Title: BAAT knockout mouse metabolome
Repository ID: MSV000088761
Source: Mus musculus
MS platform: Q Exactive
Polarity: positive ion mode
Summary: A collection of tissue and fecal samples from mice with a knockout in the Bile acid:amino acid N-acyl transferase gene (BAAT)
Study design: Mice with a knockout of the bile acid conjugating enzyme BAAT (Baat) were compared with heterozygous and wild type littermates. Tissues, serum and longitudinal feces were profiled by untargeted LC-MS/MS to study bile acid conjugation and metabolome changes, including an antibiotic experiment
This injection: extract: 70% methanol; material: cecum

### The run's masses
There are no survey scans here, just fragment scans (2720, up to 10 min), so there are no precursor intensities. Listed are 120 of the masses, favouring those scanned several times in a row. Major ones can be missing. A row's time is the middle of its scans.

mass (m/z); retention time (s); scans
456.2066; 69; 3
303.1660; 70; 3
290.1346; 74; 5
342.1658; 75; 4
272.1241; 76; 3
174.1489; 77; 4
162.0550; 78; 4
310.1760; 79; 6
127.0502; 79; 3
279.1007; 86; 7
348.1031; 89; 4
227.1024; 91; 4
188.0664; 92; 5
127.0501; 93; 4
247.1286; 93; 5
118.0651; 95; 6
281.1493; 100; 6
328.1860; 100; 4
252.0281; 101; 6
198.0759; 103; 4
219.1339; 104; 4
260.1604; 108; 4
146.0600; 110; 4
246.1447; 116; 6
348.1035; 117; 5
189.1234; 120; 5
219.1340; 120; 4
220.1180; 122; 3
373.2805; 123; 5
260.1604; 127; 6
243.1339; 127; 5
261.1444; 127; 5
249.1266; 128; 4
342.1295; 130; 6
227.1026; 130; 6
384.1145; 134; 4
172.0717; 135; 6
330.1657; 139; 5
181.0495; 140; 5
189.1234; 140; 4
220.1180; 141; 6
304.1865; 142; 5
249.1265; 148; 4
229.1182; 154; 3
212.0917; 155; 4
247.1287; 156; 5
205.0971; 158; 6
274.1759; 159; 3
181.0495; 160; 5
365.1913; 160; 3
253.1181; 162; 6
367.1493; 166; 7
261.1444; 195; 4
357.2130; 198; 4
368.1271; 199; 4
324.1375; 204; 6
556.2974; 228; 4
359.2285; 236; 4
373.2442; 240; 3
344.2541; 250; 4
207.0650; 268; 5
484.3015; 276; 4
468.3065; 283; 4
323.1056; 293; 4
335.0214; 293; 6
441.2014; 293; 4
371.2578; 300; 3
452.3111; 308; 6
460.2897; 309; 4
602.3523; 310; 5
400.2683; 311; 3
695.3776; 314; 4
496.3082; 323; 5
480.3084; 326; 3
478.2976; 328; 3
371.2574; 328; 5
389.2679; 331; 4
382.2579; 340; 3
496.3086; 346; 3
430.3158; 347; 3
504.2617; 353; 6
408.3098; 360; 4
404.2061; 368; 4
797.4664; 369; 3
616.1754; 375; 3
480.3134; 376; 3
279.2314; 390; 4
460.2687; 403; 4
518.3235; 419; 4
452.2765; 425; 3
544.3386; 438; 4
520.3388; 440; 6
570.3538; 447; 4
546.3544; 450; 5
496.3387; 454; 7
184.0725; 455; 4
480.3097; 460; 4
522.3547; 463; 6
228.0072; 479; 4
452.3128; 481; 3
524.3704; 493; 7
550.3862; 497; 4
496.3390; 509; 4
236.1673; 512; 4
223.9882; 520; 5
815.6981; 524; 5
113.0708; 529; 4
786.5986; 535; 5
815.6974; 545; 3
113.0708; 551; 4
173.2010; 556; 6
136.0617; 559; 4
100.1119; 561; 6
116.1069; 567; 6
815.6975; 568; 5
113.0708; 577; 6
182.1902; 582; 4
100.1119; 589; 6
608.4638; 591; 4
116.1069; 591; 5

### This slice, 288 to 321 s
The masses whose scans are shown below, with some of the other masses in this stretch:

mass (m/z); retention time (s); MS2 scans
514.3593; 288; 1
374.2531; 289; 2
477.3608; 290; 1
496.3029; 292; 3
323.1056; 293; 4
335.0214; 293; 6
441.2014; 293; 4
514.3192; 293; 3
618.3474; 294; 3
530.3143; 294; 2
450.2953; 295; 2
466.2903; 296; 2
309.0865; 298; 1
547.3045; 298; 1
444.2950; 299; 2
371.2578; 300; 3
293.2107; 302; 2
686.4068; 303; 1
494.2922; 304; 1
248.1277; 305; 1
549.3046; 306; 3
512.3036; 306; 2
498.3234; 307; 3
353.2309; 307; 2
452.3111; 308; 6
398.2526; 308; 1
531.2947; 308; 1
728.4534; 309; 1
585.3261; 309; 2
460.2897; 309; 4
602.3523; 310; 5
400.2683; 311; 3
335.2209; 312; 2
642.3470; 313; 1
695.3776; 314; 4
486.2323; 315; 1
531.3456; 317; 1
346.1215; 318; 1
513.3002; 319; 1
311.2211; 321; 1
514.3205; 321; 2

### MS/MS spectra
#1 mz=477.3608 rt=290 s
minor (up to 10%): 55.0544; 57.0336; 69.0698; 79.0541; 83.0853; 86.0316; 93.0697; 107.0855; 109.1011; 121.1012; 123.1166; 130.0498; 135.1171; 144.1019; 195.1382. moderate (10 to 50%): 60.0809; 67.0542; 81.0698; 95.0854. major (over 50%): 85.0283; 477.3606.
Tentatively the lipid CAR 18:0;O3 (C25H49NO7, [M+H]+). What was isolated is the M+1 isotope of that ion.

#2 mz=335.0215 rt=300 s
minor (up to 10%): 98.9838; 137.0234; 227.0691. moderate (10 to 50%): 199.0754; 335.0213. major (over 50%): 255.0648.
Likely formula C15H10O7S ([M+H]+, ion C15H11O7S+). Class: Isoflavonoids.
Peak assignments: 335.0213: C15H11O7S+ precursor | 255.0648: C15H11O4+ | 227.0691: C14H11O3+ | 199.0754: C13H11O2+ | 137.0234: C7H5O3+
Candidates for C15H10O7S [M+H]+, with the chance of each: [3-(4-hydroxyphenyl)-4-oxochromen-7-yl] hydrogen sulfate, O=c1c(-c2ccc(O)cc2)coc2cc(OS(=O)(=O)O)ccc12 (19%) | Daidzein 4'-sulfate, O=c1c(-c2ccc(OS(=O)(=O)O)cc2)coc2cc(O)ccc12 (12%) | something else (69%)

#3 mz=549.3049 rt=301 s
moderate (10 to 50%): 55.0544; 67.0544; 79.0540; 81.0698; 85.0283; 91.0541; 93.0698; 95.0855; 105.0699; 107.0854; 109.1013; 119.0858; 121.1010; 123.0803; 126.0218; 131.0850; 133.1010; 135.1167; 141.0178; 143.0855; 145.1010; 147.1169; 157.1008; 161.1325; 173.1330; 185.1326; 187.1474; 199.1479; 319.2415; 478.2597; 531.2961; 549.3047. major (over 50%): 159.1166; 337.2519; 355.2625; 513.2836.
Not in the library, but it fragments like Bufalin (CC12CCC(O)CC1CCC1C2CCC2(C)C(c3ccc(=O)oc3)CCC12O) offset by +162.0528 = +C6H10O5. Likely C30H44O9, observed as [M+H]+. The link is tentative.
Peak assignments: 549.3047: C30H45O9+ precursor | 531.2961: C30H43O8+ | 513.2836: C30H41O7+ | 199.1479: C15H19+ | 187.1474: C14H19+ | 185.1326: C14H17+ | 173.1330: C13H17+ | 161.1325: C12H17+ | 159.1166: C12H15+ | 157.1008: C12H13+ | 147.1169: C11H15+ | 145.1010: C11H13+ | 143.0855: C11H11+ | 135.1167: C10H15+ | 133.1010: C10H13+ | 131.0850: C10H11+ | 121.1010: C9H13+ | 119.0858: C9H11+ | 109.1013: C8H13+ | 107.0854: C8H11+ | 105.0699: C8H9+ | 95.0855: C7H11+ | 93.0698: C7H9+ | 91.0541: C7H7+ | 81.0698: C6H9+ | 79.0540: C6H7+ | 67.0544: C5H7+

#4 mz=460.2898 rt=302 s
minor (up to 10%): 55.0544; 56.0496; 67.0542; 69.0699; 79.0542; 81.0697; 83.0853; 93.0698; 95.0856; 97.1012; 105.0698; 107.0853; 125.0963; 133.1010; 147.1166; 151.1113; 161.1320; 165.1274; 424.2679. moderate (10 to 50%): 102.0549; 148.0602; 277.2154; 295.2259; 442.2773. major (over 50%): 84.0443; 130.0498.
Likely formula C23H41NO8 ([M+H]+, ion C23H42NO8+).
Peak assignments: 424.2679: C23H38NO6+ | 295.2259: C18H31O3+ | 277.2154: C18H29O2+ | 148.0602: C5H10NO4+ | 130.0498: C5H8NO3+ | 107.0853: C8H11+ | 105.0698: C8H9+ | 102.0549: C4H8NO2+ | 97.1012: C7H13+ | 95.0856: C7H11+ | 93.0698: C7H9+ | 84.0443: C4H6NO+ | 83.0853: C6H11+ | 81.0697: C6H9+ | 79.0542: C6H7+ | 67.0542: C5H7+ | 55.0544: C4H7+

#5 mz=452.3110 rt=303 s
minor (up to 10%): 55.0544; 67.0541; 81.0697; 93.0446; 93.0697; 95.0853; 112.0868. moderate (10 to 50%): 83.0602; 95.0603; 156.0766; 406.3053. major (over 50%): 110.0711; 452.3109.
Likely formula C24H41N3O5 ([M+H]+, ion C24H42N3O5+).
Peak assignments: 452.3109: C24H42N3O5+ precursor | 406.3053: C23H40N3O3+ | 156.0766: C6H10N3O2+ | 112.0868: C5H10N3+ | 110.0711: C5H8N3+ | 95.0853: C7H11+ | 95.0603: C5H7N2+ | 93.0446: C5H5N2+ | 83.0602: C4H7N2+ | 81.0697: C6H9+
Candidates for C24H41N3O5 [M+H]+, with the chance of each: O=C(O)CCCCCCCCCCCCCCCCC(=O)NC(Cc1cnc[nH]1)C(=O)O (in silico) (9%) | O=C(CCCCCCCC1OC1CCCCCCCCO)NC(Cc1cnc[nH]1)C(=O)O (in silico) (5%) | something else (86%)

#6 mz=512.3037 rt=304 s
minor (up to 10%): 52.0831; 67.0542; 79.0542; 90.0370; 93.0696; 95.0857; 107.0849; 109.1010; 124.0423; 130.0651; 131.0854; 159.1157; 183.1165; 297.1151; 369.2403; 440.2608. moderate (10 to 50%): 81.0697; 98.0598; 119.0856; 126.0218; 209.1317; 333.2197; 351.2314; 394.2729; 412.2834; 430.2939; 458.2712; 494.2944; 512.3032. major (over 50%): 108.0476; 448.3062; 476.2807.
Composition C27H46NO6S+; not identified further.
Peak assignments: 512.3032: C27H46NO6S+ precursor | 494.2944: C27H44NO5S+ | 476.2807: C27H42NO4S+ | 458.2712: C27H40NO3S+ | 448.3062: C26H42NO5+ | 440.2608: C27H38NO2S+ | 430.2939: C26H40NO4+ | 412.2834: C26H38NO3+ | 394.2729: C26H36NO2+ | 351.2314: C24H31O2+ | 333.2197: C24H29O+ | 297.1151: C15H21O4S+ | 209.1317: C16H17+ | 183.1165: C14H15+ | 159.1157: C12H15+ | 131.0854: C10H11+ | 130.0651: C9H8N+ | 126.0218: C2H8NO3S+ | 124.0423: C3H10NO2S+ | 119.0856: C9H11+ | 109.1010: C8H13+ | 108.0476: C3H10NOS+ | 107.0849: C8H11+ | 98.0598: C5H8NO+ | 95.0857: C7H11+ | 93.0696: C7H9+ | 90.0370: C3H8NS+ | 81.0697: C6H9+ | 79.0542: C6H7+ | 67.0542: C5H7+

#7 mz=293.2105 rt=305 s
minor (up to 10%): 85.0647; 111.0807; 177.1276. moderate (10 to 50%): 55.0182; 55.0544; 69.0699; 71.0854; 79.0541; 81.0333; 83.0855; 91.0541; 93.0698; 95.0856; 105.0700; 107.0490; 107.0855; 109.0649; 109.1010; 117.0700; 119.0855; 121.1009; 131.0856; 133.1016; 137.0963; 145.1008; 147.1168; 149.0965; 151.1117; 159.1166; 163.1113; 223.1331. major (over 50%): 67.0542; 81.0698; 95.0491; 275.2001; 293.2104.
Composition C18H29O3+; not identified further.
Peak assignments: 293.2104: C18H29O3+ precursor | 275.2001: C18H27O2+ | 223.1331: C13H19O3+ | 177.1276: C12H17O+ | 163.1113: C11H15O+ | 159.1166: C12H15+ | 151.1117: C10H15O+ | 149.0965: C10H13O+ | 147.1168: C11H15+ | 145.1008: C11H13+ | 137.0963: C9H13O+ | 133.1016: C10H13+ | 131.0856: C10H11+ | 121.1009: C9H13+ | 119.0855: C9H11+ | 117.0700: C9H9+ | 111.0807: C7H11O+ | 109.1010: C8H13+ | 109.0649: C7H9O+ | 107.0855: C8H11+ | 107.0490: C7H7O+ | 105.0700: C8H9+ | 95.0856: C7H11+ | 95.0491: C6H7O+ | 93.0698: C7H9+ | 91.0541: C7H7+ | 85.0647: C5H9O+ | 83.0855: C6H11+ | 81.0698: C6H9+ | 81.0333: C5H5O+ | 79.0541: C6H7+ | 71.0854: C5H11+ | 69.0699: C5H9+ | 67.0542: C5H7+ | 55.0544: C4H7+ | 55.0182: C3H3O+

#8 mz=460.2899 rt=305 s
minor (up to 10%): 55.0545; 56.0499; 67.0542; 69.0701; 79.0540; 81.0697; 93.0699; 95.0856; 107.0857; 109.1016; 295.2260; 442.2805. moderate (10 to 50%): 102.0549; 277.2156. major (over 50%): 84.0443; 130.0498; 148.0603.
Likely formula C23H41NO8 ([M+H]+, ion C23H42NO8+).
Peak assignments: 442.2805: C23H40NO7+ | 295.2260: C18H31O3+ | 277.2156: C18H29O2+ | 148.0603: C5H10NO4+ | 130.0498: C5H8NO3+ | 102.0549: C4H8NO2+ | 95.0856: C7H11+ | 93.0699: C7H9+ | 84.0443: C4H6NO+ | 81.0697: C6H9+ | 79.0540: C6H7+ | 67.0542: C5H7+ | 55.0545: C4H7+

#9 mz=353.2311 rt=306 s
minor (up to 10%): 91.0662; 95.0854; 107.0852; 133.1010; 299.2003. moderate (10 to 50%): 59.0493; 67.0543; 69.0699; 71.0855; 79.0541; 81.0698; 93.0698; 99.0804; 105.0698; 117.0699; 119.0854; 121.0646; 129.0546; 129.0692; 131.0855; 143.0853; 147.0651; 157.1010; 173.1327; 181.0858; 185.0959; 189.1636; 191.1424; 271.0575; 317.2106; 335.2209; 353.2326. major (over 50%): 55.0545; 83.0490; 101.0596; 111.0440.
Composition C20H33O5+; not identified further.
Peak assignments: 353.2326: C20H33O5+ precursor | 335.2209: C20H31O4+ | 317.2106: C20H29O3+ | 299.2003: C20H27O2+ | 191.1424: C13H19O+ | 189.1636: C14H21+ | 185.0959: C13H13O+ | 181.0858: C10H13O3+ | 173.1327: C13H17+ | 157.1010: C12H13+ | 147.0651: C6H11O4+ | 143.0853: C11H11+ | 133.1010: C10H13+ | 131.0855: C10H11+ | 129.0692: C10H9+ | 129.0546: C6H9O3+ | 121.0646: C8H9O+ | 119.0854: C9H11+ | 117.0699: C9H9+ | 111.0440: C6H7O2+ | 107.0852: C8H11+ | 105.0698: C8H9+ | 101.0596: C5H9O2+ | 99.0804: C6H11O+ | 95.0854: C7H11+ | 93.0698: C7H9+ | 83.0490: C5H7O+ | 81.0698: C6H9+ | 79.0541: C6H7+ | 71.0855: C5H11+ | 69.0699: C5H9+ | 67.0543: C5H7+ | 59.0493: C3H7O+ | 55.0545: C4H7+

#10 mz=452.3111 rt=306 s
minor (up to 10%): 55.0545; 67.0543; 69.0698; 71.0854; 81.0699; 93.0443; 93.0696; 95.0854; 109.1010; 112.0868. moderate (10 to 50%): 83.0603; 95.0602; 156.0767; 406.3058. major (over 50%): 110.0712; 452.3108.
Likely formula C24H41N3O5 ([M+H]+, ion C24H42N3O5+).
Peak assignments: 452.3108: C24H42N3O5+ precursor | 406.3058: C23H40N3O3+ | 156.0767: C6H10N3O2+ | 110.0712: C5H8N3+ | 95.0854: C7H11+ | 95.0602: C5H7N2+ | 93.0696: C7H9+ | 93.0443: C5H5N2+ | 83.0603: C4H7N2+ | 81.0699: C6H9+ | 71.0854: C5H11+ | 69.0698: C5H9+ | 67.0543: C5H7+ | 55.0545: C4H7+
Candidates for C24H41N3O5 [M+H]+, with the chance of each: O=C(O)CCCCCCCCCCCCCCCCC(=O)NC(Cc1cnc[nH]1)C(=O)O (in silico) (9%) | O=C(CCCCCCCC1OC1CCCCCCCCO)NC(Cc1cnc[nH]1)C(=O)O (in silico) (5%) | something else (86%)

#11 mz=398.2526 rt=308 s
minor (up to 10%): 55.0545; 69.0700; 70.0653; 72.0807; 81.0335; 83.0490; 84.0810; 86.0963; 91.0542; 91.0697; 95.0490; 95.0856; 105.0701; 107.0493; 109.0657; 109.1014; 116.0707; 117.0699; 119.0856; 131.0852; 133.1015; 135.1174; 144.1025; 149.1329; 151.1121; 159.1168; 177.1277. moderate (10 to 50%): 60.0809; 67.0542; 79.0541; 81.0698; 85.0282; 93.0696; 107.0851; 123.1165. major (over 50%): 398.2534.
acylcarnitine; CAR 14:3;O2; C21H35NO6; [M+H]+. Only the carbons, unsaturation and extra oxygens of the chain are known.
Peak assignments: 398.2534: C21H36NO6+ precursor | 177.1277: C12H17O+ | 159.1168: C12H15+ | 151.1121: C10H15O+ | 149.1329: C11H17+ | 144.1025: C7H14NO2+ | 135.1174: C10H15+ | 133.1015: C10H13+ | 131.0852: C10H11+ | 123.1165: C9H15+ | 119.0856: C9H11+ | 117.0699: C9H9+ | 116.0707: C5H10NO2+ | 109.1014: C8H13+ | 107.0851: C8H11+ | 107.0493: C7H7O+ | 105.0701: C8H9+ | 95.0856: C7H11+ | 95.0490: C6H7O+ | 93.0696: C7H9+ | 91.0542: C7H7+ | 86.0963: C5H12N+ | 85.0282: C4H5O2+ | 84.0810: C5H10N+ | 83.0490: C5H7O+ | 81.0698: C6H9+ | 81.0335: C5H5O+ | 79.0541: C6H7+ | 72.0807: C4H10N+ | 70.0653: C4H8N+ | 69.0700: C5H9+ | 67.0542: C5H7+ | 60.0809: C3H10N+ | 55.0545: C4H7+

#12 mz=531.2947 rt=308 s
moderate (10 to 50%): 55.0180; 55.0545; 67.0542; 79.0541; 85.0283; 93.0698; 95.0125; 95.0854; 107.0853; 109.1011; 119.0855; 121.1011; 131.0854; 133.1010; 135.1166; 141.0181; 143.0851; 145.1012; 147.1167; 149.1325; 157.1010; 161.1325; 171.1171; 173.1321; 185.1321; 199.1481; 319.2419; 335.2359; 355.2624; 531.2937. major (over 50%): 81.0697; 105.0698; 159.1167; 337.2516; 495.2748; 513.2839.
Appears at about the same time as scan 3, and together they fit one molecule, C30H44O9, as [M+H]+ there and [M+H-H2O]+ here. So this ion is probably C30H43O8+.
Peak assignments: 531.2937: C30H43O8+ precursor | 513.2839: C30H41O7+ | 495.2748: C30H39O6+ | 355.2624: C24H35O2+ | 337.2516: C24H33O+ | 335.2359: C24H31O+ | 319.2419: C24H31+ | 199.1481: C15H19+ | 185.1321: C14H17+ | 173.1321: C13H17+ | 171.1171: C13H15+ | 161.1325: C12H17+ | 159.1167: C12H15+ | 157.1010: C12H13+ | 149.1325: C11H17+ | 147.1167: C11H15+ | 145.1012: C11H13+ | 143.0851: C11H11+ | 141.0181: C6H5O4+ | 135.1166: C10H15+ | 133.1010: C10H13+ | 131.0854: C10H11+ | 121.1011: C9H13+ | 119.0855: C9H11+ | 109.1011: C8H13+ | 107.0853: C8H11+ | 105.0698: C8H9+ | 95.0854: C7H11+ | 95.0125: C5H3O2+ | 93.0698: C7H9+ | 85.0283: C4H5O2+ | 81.0697: C6H9+ | 79.0541: C6H7+ | 67.0542: C5H7+ | 55.0545: C4H7+ | 55.0180: C3H3O+

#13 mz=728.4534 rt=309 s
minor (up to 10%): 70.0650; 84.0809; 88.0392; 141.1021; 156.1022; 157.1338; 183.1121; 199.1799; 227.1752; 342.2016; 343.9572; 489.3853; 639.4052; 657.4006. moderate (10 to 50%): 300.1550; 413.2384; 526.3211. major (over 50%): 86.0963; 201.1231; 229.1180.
By mass alone: 157.1338 C8H17N2O+, 156.1022 C8H14NO2+, 141.1021 C7H13N2O+, 86.0963 C5H12N+, 70.0650 C4H8N+. Often a marker: 86.0963 (leucine or isoleucine immonium); isomers are possible.

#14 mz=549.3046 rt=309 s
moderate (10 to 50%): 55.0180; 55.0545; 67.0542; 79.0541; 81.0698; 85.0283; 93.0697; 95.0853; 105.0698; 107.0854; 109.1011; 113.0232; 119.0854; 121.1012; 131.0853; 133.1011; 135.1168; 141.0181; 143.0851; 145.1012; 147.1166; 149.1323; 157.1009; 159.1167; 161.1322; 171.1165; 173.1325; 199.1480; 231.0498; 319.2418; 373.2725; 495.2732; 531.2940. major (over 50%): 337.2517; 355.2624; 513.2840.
Composition C30H45O9+; not identified further.
Peak assignments: 531.2940: C30H43O8+ | 513.2840: C30H41O7+ | 495.2732: C30H39O6+ | 373.2725: C24H37O3+ | 355.2624: C24H35O2+ | 337.2517: C24H33O+ | 319.2418: C24H31+ | 231.0498: C9H11O7+ | 199.1480: C15H19+ | 173.1325: C13H17+ | 171.1165: C13H15+ | 161.1322: C12H17+ | 159.1167: C12H15+ | 157.1009: C12H13+ | 149.1323: C11H17+ | 147.1166: C11H15+ | 145.1012: C11H13+ | 143.0851: C11H11+ | 141.0181: C6H5O4+ | 135.1168: C10H15+ | 133.1011: C10H13+ | 131.0853: C10H11+ | 121.1012: C9H13+ | 119.0854: C9H11+ | 113.0232: C5H5O3+ | 109.1011: C8H13+ | 107.0854: C8H11+ | 105.0698: C8H9+ | 95.0853: C7H11+ | 93.0697: C7H9+ | 85.0283: C4H5O2+ | 81.0698: C6H9+ | 79.0541: C6H7+ | 67.0542: C5H7+ | 55.0545: C4H7+ | 55.0180: C3H3O+

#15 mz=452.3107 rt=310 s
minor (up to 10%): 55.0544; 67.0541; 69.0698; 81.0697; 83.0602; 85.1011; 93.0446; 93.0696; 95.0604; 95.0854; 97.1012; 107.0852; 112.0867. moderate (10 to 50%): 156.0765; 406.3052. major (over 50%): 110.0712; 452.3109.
Likely formula C24H41N3O5 ([M+H]+, ion C24H42N3O5+).
Peak assignments: 452.3109: C24H42N3O5+ precursor | 406.3052: C23H40N3O3+ | 156.0765: C6H10N3O2+ | 112.0867: C5H10N3+ | 110.0712: C5H8N3+ | 97.1012: C7H13+ | 95.0854: C7H11+ | 95.0604: C5H7N2+ | 93.0446: C5H5N2+ | 83.0602: C4H7N2+ | 81.0697: C6H9+ | 55.0544: C4H7+
Candidates for C24H41N3O5 [M+H]+, with the chance of each: O=C(O)CCCCCCCCCCCCCCCCC(=O)NC(Cc1cnc[nH]1)C(=O)O (in silico) (9%) | O=C(CCCCCCCC1OC1CCCCCCCCO)NC(Cc1cnc[nH]1)C(=O)O (in silico) (5%) | something else (86%)

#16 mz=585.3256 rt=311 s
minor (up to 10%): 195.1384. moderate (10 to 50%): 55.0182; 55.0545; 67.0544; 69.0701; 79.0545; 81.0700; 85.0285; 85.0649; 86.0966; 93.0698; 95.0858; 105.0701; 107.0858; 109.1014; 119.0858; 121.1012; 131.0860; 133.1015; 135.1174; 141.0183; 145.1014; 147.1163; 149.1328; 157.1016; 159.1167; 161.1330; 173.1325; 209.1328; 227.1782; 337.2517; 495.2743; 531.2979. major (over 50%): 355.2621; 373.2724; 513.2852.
By mass alone: 173.1325 C13H17+, 161.1330 C12H17+, 159.1167 C12H15+, 157.1016 C12H13+, 149.1328 C11H17+, 147.1163 C11H15+, 145.1014 C11H13+, 141.0183 C6H5O4+, 135.1174 C10H15+, 133.1015 C10H13+, 131.0860 C10H11+, 121.1012 C9H13+, 119.0858 C9H11+, 109.1014 C8H13+, 107.0858 C8H11+, 105.0701 C8H9+, 95.0858 C7H11+, 93.0698 C7H9+, 86.0966 C5H12N+, 85.0649 C5H9O+, 85.0285 C4H5O2+, 81.0700 C6H9+, 79.0545 C6H7+, 69.0701 C5H9+, 67.0544 C5H7+, 55.0545 C4H7+, 55.0182 C3H3O+. Often a marker: 86.0966 (leucine or isoleucine immonium); isomers are possible.

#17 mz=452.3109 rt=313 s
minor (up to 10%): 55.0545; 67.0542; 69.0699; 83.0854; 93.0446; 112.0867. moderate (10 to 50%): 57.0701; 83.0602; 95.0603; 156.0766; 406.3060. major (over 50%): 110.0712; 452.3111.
Likely formula C24H41N3O5 ([M+H]+, ion C24H42N3O5+).
Peak assignments: 452.3111: C24H42N3O5+ precursor | 406.3060: C23H40N3O3+ | 156.0766: C6H10N3O2+ | 112.0867: C5H10N3+ | 110.0712: C5H8N3+ | 95.0603: C5H7N2+ | 93.0446: C5H5N2+ | 83.0854: C6H11+ | 83.0602: C4H7N2+ | 67.0542: C5H7+ | 57.0701: C4H9+ | 55.0545: C4H7+
Candidates for C24H41N3O5 [M+H]+, with the chance of each: O=C(O)CCCCCCCCCCCCCCCCC(=O)NC(Cc1cnc[nH]1)C(=O)O (in silico) (9%) | O=C(CCCCCCCC1OC1CCCCCCCCO)NC(Cc1cnc[nH]1)C(=O)O (in silico) (5%) | something else (86%)

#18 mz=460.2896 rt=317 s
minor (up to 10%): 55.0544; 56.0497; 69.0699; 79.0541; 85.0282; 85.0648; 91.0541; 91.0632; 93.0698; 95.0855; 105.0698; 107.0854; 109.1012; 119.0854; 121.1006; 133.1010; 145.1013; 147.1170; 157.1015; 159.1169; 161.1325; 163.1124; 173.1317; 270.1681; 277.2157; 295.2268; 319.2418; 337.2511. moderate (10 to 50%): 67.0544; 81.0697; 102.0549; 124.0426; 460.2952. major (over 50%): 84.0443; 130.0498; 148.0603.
Likely formula C23H41NO8 ([M+H]+, ion C23H42NO8+).
Peak assignments: 460.2952: C23H42NO8+ precursor | 277.2157: C18H29O2+ | 173.1317: C13H17+ | 163.1124: C11H15O+ | 159.1169: C12H15+ | 157.1015: C12H13+ | 148.0603: C5H10NO4+ | 145.1013: C11H13+ | 133.1010: C10H13+ | 130.0498: C5H8NO3+ | 121.1006: C9H13+ | 119.0854: C9H11+ | 109.1012: C8H13+ | 107.0854: C8H11+ | 105.0698: C8H9+ | 102.0549: C4H8NO2+ | 95.0855: C7H11+ | 93.0698: C7H9+ | 91.0541: C7H7+ | 85.0282: C4H5O2+ | 84.0443: C4H6NO+ | 81.0697: C6H9+ | 79.0541: C6H7+ | 69.0699: C5H9+ | 67.0544: C5H7+ | 56.0497: C3H6N+ | 55.0544: C4H7+

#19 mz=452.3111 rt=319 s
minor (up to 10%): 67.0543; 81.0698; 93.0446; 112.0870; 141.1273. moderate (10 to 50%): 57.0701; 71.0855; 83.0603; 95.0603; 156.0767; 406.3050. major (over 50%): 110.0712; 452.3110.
Likely formula C24H41N3O5 ([M+H]+, ion C24H42N3O5+). Class: Carboxylic acids and derivatives.
Peak assignments: 452.3110: C24H42N3O5+ precursor | 406.3050: C23H40N3O3+ | 156.0767: C6H10N3O2+ | 112.0870: C5H10N3+ | 110.0712: C5H8N3+ | 95.0603: C5H7N2+ | 93.0446: C5H5N2+ | 83.0603: C4H7N2+ | 81.0698: C6H9+ | 71.0855: C5H11+ | 67.0543: C5H7+ | 57.0701: C4H9+
Candidates for C24H41N3O5 [M+H]+, with the chance of each: O=C(O)CCCCCCCCCCCCCCCCC(=O)NC(Cc1cnc[nH]1)C(=O)O (in silico) (9%) | O=C(CCCCCCCC1OC1CCCCCCCCO)NC(Cc1cnc[nH]1)C(=O)O (in silico) (5%) | something else (86%)

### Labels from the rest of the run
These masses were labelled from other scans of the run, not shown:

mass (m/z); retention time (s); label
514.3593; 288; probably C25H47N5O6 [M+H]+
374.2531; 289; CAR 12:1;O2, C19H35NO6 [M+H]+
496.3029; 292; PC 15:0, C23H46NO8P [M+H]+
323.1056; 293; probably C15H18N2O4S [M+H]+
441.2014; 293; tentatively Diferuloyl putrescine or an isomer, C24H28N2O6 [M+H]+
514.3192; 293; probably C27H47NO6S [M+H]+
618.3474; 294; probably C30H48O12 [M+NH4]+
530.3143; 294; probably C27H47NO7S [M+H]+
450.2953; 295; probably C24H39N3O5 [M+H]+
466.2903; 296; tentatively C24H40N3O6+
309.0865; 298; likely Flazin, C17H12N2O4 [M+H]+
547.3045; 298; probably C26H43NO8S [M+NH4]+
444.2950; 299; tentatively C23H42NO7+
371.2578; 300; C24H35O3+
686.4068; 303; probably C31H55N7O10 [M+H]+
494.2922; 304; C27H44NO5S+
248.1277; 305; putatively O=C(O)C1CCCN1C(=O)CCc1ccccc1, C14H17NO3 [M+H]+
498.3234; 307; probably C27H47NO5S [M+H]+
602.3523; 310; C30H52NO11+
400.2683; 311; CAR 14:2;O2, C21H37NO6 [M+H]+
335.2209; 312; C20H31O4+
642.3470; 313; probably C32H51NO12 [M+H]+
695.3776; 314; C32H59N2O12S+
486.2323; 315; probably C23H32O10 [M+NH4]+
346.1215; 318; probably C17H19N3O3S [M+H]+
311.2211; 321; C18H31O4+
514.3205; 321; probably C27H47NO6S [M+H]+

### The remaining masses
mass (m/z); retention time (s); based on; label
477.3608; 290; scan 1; perhaps an isotope peak of C25H50NO7+
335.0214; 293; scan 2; probably C15H10O7S [M+H]+
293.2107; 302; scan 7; C18H29O3+
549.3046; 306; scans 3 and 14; probably C30H44O9 [M+H]+
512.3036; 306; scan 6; C27H46NO6S+
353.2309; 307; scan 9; C20H33O5+
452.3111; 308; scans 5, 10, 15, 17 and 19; probably C24H41N3O5 [M+H]+
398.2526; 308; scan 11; CAR 14:3;O2, C21H35NO6 [M+H]+
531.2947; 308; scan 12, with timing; probably [M+H-H2O]+ of the molecule that gives 549.3046 (C30H44O9)
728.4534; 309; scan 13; unlabelled
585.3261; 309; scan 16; unlabelled
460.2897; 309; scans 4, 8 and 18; probably C23H41NO8 [M+H]+
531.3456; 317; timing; probably [M+NH4]+ of the molecule that gives 514.3205 (C27H47NO6S)
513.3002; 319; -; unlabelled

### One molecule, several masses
- At 306 s, 2 masses probably come from one molecule, C30H44O9: 549.3046 [M+H]+ and 531.2947 [M+H-H2O]+.
- At 321 s, 2 masses probably come from one molecule, C27H47NO6S: 514.3205 [M+H]+ and 531.3456 [M+NH4]+.